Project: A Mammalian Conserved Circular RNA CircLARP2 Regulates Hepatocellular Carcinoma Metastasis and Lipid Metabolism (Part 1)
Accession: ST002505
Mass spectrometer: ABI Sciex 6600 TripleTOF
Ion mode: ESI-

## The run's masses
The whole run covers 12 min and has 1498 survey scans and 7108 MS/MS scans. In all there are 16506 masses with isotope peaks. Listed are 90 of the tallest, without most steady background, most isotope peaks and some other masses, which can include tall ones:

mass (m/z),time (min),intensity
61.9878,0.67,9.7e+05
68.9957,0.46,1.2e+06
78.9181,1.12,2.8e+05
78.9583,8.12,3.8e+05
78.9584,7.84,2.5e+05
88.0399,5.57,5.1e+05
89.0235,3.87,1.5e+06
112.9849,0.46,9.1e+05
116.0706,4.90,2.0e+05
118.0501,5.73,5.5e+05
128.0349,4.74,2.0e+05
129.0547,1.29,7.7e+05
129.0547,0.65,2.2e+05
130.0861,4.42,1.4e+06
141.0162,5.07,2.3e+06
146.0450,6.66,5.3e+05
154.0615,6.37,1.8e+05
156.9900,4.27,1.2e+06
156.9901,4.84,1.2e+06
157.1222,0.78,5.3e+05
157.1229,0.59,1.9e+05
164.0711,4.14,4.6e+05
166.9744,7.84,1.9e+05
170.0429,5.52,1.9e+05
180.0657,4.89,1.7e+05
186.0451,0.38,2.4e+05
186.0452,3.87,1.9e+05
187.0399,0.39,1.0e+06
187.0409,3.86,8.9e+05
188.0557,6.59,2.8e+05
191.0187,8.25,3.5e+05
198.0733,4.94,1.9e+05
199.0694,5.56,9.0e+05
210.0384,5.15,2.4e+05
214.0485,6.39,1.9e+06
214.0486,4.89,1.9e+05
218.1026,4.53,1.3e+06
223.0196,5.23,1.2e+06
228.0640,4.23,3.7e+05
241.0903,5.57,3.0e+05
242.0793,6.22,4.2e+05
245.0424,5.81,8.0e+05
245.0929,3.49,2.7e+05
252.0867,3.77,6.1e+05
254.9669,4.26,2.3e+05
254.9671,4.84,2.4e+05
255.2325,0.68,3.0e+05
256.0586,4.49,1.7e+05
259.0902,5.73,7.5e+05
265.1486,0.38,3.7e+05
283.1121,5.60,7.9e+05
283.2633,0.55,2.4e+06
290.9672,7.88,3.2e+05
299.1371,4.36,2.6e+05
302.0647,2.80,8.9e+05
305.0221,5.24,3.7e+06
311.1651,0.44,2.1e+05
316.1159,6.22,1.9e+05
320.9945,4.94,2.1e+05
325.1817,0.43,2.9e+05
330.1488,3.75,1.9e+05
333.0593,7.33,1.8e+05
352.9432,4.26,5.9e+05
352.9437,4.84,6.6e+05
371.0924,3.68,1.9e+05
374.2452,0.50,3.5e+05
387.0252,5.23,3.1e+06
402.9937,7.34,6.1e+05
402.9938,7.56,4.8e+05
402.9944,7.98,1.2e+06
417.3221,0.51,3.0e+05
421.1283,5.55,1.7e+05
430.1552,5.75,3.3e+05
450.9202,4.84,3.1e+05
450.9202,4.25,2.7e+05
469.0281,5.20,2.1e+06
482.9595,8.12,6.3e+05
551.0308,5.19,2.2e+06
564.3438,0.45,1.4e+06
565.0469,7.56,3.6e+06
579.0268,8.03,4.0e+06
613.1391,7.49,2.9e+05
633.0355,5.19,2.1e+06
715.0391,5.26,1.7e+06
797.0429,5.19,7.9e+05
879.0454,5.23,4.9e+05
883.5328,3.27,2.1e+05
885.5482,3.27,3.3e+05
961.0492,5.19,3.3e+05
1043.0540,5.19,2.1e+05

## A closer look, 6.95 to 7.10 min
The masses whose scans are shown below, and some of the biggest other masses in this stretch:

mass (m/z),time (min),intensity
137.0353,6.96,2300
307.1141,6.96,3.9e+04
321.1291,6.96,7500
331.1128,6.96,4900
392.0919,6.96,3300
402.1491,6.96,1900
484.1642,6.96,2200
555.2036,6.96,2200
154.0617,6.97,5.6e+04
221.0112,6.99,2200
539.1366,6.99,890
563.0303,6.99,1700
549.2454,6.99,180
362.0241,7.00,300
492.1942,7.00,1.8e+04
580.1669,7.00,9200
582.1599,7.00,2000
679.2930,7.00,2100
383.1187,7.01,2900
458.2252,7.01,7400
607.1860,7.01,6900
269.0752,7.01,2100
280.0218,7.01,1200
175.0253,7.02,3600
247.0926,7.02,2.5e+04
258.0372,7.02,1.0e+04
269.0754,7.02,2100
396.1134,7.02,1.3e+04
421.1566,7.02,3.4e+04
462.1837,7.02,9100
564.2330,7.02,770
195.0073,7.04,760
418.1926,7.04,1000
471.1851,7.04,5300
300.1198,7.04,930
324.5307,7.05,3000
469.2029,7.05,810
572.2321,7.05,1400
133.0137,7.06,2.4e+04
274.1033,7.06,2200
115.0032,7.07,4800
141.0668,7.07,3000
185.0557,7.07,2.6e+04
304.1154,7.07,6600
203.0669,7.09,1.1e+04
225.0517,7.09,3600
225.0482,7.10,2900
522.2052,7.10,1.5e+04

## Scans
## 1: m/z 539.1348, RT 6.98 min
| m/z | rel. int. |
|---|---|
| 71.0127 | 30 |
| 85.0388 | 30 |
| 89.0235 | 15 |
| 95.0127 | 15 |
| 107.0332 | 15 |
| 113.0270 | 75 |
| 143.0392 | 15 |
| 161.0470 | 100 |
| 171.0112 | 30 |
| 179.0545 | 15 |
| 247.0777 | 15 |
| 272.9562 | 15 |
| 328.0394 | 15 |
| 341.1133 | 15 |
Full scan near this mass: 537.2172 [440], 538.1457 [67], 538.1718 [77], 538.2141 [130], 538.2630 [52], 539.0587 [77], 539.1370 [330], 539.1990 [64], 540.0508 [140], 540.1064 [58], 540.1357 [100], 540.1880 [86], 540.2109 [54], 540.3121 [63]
Low-mass fragments fit 89.0235 C3H5O3-, 71.0127 C3H3O2-.

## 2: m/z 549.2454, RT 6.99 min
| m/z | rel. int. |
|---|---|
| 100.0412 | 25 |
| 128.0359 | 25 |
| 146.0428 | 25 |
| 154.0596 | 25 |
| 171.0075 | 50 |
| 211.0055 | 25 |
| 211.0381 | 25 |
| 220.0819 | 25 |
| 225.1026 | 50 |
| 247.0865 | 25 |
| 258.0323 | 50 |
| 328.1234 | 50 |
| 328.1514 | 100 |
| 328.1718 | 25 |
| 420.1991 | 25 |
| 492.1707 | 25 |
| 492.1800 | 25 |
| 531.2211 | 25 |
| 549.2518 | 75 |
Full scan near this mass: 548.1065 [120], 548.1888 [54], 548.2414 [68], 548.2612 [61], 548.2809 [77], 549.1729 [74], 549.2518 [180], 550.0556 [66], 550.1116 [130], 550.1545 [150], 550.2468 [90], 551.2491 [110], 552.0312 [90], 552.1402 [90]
Neutral losses: C5H7NO3 to 420.1991. Low-mass fragments fit 100.0412 C4H6NO2-.

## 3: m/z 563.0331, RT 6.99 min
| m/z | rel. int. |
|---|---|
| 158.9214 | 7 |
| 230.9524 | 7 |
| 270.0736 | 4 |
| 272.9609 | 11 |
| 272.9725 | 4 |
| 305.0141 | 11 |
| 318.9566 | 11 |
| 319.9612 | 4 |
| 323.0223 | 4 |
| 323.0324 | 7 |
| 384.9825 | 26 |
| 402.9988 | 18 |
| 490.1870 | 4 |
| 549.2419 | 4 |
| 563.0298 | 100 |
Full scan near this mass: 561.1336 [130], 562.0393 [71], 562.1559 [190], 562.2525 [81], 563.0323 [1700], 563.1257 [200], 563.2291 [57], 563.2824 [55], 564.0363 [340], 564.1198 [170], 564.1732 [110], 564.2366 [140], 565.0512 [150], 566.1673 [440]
C15H21N2O17P2-; most likely C15H22N2O17P2 as [M-H]-. No structure assigned. Likely class: Pyrimidine nucleotides.
Fragment ions: m/z 563.0298 precursor; m/z 270.0736 C8H17NO7P-

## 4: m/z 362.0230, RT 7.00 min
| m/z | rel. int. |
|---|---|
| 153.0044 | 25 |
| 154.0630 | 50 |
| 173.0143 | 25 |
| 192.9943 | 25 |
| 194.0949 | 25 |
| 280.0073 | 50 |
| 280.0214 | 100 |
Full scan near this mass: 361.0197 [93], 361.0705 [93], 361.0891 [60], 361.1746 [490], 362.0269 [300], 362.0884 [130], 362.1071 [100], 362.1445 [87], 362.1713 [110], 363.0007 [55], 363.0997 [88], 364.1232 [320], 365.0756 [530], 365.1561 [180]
Unassigned.

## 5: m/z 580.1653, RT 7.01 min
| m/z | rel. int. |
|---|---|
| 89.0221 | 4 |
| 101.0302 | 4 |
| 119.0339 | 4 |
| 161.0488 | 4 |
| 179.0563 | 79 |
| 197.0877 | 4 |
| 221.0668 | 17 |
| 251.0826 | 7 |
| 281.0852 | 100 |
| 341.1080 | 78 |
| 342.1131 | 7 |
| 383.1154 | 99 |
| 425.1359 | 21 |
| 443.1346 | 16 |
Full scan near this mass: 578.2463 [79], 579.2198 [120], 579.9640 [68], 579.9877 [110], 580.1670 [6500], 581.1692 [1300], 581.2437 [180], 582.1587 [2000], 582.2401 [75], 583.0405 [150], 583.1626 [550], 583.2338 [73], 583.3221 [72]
C20H35ClNO16-; most likely C20H35NO16 as [M+Cl]-. No structure assigned. This scan alone may not settle the call.
Possible structures for C20H35NO16 [M+Cl]- (probability): alpha-Man-(1->3)-Man-(1->4)-GlcNAc, CC(=O)NC1C(O)OC(CO)C(OC2OC(CO)C(O)C(OC3OC(CO)C(O)C(O)C3O)C2O)C1O: 0.09; CC(=O)NC1C(O)OC(CO)C(OC2OC(C(O)CO)C(O)C2OC2OC(CO)C(O)C(O)C2O)C1O: 0.04; CC(=O)NC1C(O)OC(CO)C(OC2OC(CO)C(O)C(O)C2OC2OC(CO)C(O)C(O)C2O)C1O: 0.03; something else: 0.84
Fragment ions: m/z 443.1346 C17H28ClO11-; m/z 341.1080 C12H21O11-; m/z 251.0826 C14H16ClO2-; m/z 221.0668 C8H13O7-; m/z 179.0563 C6H11O6-; m/z 119.0339 C4H7O4-

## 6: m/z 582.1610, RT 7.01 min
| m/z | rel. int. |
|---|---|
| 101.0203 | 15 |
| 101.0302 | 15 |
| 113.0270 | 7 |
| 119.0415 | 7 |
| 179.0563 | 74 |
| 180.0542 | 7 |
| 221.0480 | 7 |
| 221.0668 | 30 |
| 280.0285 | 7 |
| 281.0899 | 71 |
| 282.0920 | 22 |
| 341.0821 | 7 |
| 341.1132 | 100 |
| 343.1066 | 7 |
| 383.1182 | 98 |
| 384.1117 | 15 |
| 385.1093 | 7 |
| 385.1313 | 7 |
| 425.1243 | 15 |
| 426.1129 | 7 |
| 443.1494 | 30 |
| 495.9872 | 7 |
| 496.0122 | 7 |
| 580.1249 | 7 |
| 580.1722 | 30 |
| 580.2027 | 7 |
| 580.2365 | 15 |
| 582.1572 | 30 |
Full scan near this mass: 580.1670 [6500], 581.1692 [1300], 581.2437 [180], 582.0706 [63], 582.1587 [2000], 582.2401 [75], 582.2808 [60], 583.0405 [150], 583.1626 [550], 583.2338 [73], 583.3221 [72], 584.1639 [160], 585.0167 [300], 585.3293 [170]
Best ion formula, uncertain: C20H35ClNO16-. What was isolated is the M+2 isotope of that ion.

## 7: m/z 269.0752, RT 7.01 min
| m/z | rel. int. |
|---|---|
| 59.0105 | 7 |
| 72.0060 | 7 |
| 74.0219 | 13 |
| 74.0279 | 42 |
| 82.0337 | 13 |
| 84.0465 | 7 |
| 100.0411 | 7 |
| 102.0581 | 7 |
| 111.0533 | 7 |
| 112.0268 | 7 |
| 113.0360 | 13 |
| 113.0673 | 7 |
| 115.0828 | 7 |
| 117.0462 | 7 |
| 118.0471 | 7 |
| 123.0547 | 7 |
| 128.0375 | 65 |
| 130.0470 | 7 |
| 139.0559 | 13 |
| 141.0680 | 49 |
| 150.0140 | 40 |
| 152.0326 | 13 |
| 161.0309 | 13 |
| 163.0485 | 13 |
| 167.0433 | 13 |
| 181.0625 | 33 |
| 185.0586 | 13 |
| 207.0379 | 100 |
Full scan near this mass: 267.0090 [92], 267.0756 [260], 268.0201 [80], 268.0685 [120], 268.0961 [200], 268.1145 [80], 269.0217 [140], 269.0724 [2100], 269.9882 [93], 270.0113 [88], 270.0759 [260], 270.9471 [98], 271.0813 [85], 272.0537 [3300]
Tentatively Glu-Thr, CC(O)C(NC(=O)C(N)CCC(=O)O)C(=O)O or a related isomer (C9H16N2O6, [M+Na-2H]-). Likely class: Carboxylic acids and derivatives. Another ion of the same compound would help confirm this.
Fragment ions: m/z 207.0379 C7H8N2NaO4- loss of C2H6O2; m/z 181.0625 C8H9N2O3-; m/z 167.0433 C5H8N2NaO3-; m/z 163.0485 C6H8N2NaO2-; m/z 152.0326 C5H7NNaO3-; m/z 123.0547 C4H8N2NaO-; m/z 117.0462 C7H5N2-; m/z 111.0533 C3H8N2NaO-; m/z 100.0411 C4H6NO2-; m/z 84.0465 C4H6NO-

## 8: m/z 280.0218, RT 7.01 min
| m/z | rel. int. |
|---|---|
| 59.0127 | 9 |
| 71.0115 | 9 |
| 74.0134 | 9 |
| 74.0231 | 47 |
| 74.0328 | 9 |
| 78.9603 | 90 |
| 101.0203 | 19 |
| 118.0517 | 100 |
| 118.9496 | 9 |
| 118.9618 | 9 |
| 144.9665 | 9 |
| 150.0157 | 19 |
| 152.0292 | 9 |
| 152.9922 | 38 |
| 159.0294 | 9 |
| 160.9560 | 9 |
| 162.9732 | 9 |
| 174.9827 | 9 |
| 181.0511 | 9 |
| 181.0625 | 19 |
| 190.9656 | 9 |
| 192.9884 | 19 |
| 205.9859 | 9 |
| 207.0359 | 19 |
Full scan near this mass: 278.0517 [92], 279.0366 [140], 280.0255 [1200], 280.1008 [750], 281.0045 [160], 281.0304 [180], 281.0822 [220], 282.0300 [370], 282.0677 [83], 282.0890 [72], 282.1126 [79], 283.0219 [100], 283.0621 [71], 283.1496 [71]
Tentatively glycero-3-phosphoserine, NC(COP(=O)(O)OCC(O)CO)C(=O)O (C6H14NO8P, [M+Na-2H]-). Likely class: Glycerophospholipids. Another ion of the same compound would help confirm this.
Fragment ions: m/z 205.9859 C5H5NO6P-; m/z 192.9884 C3H7NaO6P- loss of C3H5NO2; m/z 152.9922 CH7NaO5P-; m/z 144.9665 C2H3NaO4P-; m/z 118.0517 C4H8NO3-; m/z 78.9603 O3P-; m/z 71.0115 CH4NaO2-; m/z 59.0127 C2H3O2-

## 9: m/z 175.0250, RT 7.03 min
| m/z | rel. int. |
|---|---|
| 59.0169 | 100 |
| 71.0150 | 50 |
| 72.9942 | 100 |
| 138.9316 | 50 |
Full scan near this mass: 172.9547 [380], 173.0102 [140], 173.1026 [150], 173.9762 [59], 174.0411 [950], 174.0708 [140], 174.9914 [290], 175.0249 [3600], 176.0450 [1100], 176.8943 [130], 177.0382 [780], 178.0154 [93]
The ion is C6H7O6-.
Fragment ions: m/z 72.9942 C2HO3-; m/z 71.0150 C3H3O2-

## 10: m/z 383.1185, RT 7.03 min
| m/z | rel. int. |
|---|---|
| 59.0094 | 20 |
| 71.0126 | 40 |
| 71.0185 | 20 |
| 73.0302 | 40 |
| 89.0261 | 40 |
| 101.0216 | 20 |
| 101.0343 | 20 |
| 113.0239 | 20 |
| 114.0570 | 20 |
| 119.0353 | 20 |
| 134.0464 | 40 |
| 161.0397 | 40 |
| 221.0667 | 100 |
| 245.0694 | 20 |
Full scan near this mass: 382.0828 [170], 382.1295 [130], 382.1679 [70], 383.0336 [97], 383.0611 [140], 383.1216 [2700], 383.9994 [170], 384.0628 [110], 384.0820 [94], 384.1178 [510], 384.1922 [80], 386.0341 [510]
Best ion formula, uncertain: C14H23O12-. This scan alone may not settle the call.
Possible structures for C14H24O12 [M-H]- (probability): CC(=O)OCC1OC(OCC2OC(O)C(O)C(O)C2O)C(O)C(O)C1O: 0.10; 1-O-acetylmaltose, CC(=O)OC1OC(CO)C(OC2OC(CO)C(O)C(O)C2O)C(O)C1O: 0.09; CC(=O)C1(O)OC(CO)C(OC2OC(CO)C(O)C(O)C2O)C(O)C1O: 0.08; O=CCOCC1OC(OC2(CO)OC(CO)C(O)C2O)C(O)C(O)C1O: 0.06; CC(=O)OC1OC(COC2OC(CO)C(O)C(O)C2O)C(O)C(O)C1O: 0.04; something else: 0.63
Fragment ions: m/z 221.0667 C8H13O7-; m/z 119.0353 C4H7O4-; m/z 113.0239 C5H5O3-; m/z 73.0302 C3H5O2-; m/z 71.0126 C3H3O2-

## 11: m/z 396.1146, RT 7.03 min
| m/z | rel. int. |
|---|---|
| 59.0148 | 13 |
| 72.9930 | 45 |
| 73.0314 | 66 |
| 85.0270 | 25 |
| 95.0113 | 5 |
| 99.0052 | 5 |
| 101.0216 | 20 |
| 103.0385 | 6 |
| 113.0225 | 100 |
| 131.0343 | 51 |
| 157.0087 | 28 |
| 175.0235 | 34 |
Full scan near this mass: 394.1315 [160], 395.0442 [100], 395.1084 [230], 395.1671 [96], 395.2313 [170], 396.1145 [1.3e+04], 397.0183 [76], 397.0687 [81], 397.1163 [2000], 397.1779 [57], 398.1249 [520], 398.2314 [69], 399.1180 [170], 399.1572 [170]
C14H22NO12-; most likely C14H23NO12 as [M-H]-. No structure assigned. Much of the strong signal is not assigned to this ion.

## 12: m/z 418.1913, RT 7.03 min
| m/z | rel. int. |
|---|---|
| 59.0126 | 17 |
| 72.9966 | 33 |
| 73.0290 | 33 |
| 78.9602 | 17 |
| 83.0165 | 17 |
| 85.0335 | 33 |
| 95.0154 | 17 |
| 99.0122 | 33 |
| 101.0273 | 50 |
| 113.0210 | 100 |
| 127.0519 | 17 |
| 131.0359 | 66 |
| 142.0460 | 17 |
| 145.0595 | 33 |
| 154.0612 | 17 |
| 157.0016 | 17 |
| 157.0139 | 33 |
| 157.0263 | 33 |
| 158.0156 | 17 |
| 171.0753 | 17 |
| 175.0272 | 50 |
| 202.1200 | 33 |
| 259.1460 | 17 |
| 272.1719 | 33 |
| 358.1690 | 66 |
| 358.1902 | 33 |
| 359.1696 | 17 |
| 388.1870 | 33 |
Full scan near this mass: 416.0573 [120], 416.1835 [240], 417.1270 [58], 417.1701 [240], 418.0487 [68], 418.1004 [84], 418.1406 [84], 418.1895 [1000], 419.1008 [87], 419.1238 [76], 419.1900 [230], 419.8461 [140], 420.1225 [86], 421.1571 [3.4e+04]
Neutral losses: C2H4O2 to 358.1690. Low-mass fragments fit 73.0290 C3H5O2-, 59.0126 C2H3O2-.

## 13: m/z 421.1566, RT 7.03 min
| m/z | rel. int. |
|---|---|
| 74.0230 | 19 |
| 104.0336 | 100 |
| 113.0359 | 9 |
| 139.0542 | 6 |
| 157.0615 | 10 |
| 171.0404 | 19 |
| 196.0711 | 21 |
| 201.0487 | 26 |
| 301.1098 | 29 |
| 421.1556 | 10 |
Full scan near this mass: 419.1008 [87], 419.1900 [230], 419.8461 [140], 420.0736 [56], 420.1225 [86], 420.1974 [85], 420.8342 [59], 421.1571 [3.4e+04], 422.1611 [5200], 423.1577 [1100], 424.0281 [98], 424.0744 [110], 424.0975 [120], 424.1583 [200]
C15H25N4O10-; most likely C15H26N4O10 as [M-H]-. No structure assigned.
Fragment ions: m/z 421.1556 precursor; m/z 196.0711 C8H10N3O3-; m/z 171.0404 C6H7N2O4-; m/z 157.0615 C6H9N2O3-; m/z 139.0542 C11H7-; m/z 113.0359 C4H5N2O2-

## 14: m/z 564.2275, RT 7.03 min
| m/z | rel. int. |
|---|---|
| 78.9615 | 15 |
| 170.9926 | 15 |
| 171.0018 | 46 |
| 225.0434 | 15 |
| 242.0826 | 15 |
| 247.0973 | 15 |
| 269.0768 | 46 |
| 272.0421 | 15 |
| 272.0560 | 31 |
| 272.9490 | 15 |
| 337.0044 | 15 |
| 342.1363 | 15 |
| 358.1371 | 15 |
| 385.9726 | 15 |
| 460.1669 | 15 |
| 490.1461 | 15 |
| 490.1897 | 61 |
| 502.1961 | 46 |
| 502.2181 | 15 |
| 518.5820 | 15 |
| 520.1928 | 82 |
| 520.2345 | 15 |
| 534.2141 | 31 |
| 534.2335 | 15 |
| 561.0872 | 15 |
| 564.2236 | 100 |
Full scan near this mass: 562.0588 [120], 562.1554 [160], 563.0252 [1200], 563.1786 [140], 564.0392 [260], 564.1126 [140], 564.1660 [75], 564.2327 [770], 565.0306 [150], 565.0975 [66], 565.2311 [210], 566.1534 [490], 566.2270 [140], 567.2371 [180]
Neutral losses: CH2O to 534.2141, CO2 to 520.2345.

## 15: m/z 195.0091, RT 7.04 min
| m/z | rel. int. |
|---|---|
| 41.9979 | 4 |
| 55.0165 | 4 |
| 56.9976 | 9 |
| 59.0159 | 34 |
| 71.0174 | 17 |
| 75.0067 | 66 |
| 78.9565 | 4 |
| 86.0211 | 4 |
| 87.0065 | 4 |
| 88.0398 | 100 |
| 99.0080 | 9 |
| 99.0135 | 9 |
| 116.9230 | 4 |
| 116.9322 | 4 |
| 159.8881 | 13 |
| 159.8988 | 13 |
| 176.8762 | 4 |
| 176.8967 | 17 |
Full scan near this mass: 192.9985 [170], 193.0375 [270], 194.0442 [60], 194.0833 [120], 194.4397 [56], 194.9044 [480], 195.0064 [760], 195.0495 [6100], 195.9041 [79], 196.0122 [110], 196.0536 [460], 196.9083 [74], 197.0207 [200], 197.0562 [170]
Low-mass fragments fit 88.0398 C3H6NO2-, 56.9976 C2HO2-. The spectrum may be mixed.

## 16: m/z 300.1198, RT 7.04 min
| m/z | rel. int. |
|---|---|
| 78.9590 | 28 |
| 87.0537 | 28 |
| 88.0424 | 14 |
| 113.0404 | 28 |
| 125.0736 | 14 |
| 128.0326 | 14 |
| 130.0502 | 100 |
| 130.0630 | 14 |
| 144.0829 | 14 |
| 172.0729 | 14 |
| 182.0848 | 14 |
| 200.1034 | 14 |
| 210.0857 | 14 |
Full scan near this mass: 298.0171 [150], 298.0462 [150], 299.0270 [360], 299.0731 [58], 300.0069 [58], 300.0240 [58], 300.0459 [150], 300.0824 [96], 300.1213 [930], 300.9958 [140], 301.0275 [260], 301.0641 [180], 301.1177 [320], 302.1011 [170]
Low-mass fragments fit 144.0829 C10H10N-, 113.0404 C9H5-.

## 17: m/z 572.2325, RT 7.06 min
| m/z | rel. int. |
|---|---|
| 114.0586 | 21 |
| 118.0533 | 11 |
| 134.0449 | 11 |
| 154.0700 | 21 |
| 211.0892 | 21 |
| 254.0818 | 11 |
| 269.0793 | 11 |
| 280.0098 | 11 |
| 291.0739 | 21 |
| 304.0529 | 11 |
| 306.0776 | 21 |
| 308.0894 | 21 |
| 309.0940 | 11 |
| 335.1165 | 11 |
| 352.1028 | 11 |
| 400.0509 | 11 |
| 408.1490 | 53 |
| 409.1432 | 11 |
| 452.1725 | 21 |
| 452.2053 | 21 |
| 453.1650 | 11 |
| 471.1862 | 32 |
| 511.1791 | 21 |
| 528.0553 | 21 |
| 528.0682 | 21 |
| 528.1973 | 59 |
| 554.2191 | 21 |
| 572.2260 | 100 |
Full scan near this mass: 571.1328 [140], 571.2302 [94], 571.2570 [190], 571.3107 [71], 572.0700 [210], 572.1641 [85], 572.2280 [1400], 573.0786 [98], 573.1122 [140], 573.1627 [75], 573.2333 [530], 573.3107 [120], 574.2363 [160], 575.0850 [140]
Neutral losses: H2O to 554.2191.

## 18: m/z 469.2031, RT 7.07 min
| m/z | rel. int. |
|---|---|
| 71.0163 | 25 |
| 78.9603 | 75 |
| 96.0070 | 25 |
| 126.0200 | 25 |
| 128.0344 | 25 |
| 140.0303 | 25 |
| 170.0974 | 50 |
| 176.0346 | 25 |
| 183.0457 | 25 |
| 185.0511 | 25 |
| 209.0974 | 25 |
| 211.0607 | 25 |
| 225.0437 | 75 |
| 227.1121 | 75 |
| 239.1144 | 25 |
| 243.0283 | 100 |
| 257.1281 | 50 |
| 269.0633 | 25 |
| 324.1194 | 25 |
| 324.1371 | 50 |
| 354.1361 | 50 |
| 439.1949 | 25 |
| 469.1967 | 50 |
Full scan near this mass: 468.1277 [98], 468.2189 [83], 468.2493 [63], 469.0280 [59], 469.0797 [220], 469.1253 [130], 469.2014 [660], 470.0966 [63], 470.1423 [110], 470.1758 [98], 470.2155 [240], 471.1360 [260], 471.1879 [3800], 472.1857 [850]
Neutral losses: CH2O to 439.1949. Low-mass fragments fit 126.0200 C5H4NO3-.

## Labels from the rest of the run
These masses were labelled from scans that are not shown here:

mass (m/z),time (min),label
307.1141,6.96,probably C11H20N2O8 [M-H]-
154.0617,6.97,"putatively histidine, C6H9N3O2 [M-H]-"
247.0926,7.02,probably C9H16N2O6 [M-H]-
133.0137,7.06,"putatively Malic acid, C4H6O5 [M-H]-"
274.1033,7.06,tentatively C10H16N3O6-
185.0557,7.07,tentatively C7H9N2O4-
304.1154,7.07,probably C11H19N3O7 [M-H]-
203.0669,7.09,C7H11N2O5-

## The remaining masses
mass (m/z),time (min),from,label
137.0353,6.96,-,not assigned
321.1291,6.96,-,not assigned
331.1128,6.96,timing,probably [2M+Na-2H]- of the molecule that gives 154.0617 (putatively histidine)
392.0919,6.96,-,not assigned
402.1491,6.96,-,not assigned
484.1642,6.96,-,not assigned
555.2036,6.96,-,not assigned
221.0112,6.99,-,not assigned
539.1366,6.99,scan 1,not assigned
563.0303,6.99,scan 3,probably C15H22N2O17P2 [M-H]-
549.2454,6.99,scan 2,not assigned
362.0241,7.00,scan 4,not assigned
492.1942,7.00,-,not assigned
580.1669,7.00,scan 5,probably C20H35NO16 [M+Cl]-
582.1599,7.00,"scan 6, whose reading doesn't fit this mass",not assigned
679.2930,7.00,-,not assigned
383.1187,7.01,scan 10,tentatively C14H23O12-
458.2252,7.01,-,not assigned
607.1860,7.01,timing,probably [M+NO3]- of the molecule that gives 580.1669 (C20H35NO16)
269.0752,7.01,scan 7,"tentatively Glu-Thr or an isomer, C9H16N2O6 [M+Na-2H]-"
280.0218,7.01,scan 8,"tentatively glycero-3-phosphoserine, C6H14NO8P [M+Na-2H]-"
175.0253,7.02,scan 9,C6H7O6-
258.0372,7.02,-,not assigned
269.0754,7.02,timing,probably [M+Na-2H]- of the molecule that gives 247.0926 (C9H16N2O6)
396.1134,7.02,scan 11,probably C14H23NO12 [M-H]- (the spectrum may be mixed)
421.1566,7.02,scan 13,probably C15H26N4O10 [M-H]-
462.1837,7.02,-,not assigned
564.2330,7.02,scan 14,not assigned
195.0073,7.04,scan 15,not assigned
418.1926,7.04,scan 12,not assigned
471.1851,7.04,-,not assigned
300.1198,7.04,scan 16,not assigned
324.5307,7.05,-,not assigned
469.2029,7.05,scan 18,not assigned
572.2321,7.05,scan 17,not assigned
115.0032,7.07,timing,probably [M-H-H2O]- of the molecule that gives 133.0137 (putatively Malic acid)
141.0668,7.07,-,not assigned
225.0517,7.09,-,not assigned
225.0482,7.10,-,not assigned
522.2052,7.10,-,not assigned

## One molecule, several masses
- At 6.97 min, 2 masses probably come from one molecule, putatively histidine (C6H9N3O2): 154.0617 [M-H]- and 331.1128 [2M+Na-2H]-.
- At 7.00 min, 2 masses probably come from one molecule, C20H35NO16: 580.1669 [M+Cl]- and 607.1860 [M+NO3]-.
- At 7.02 min, 2 masses probably come from one molecule, C9H16N2O6: 247.0926 [M-H]- and 269.0754 [M+Na-2H]-.
- At 7.06 min, 2 masses probably come from one molecule, putatively Malic acid (C4H6O5): 133.0137 [M-H]- and 115.0032 [M-H-H2O]-.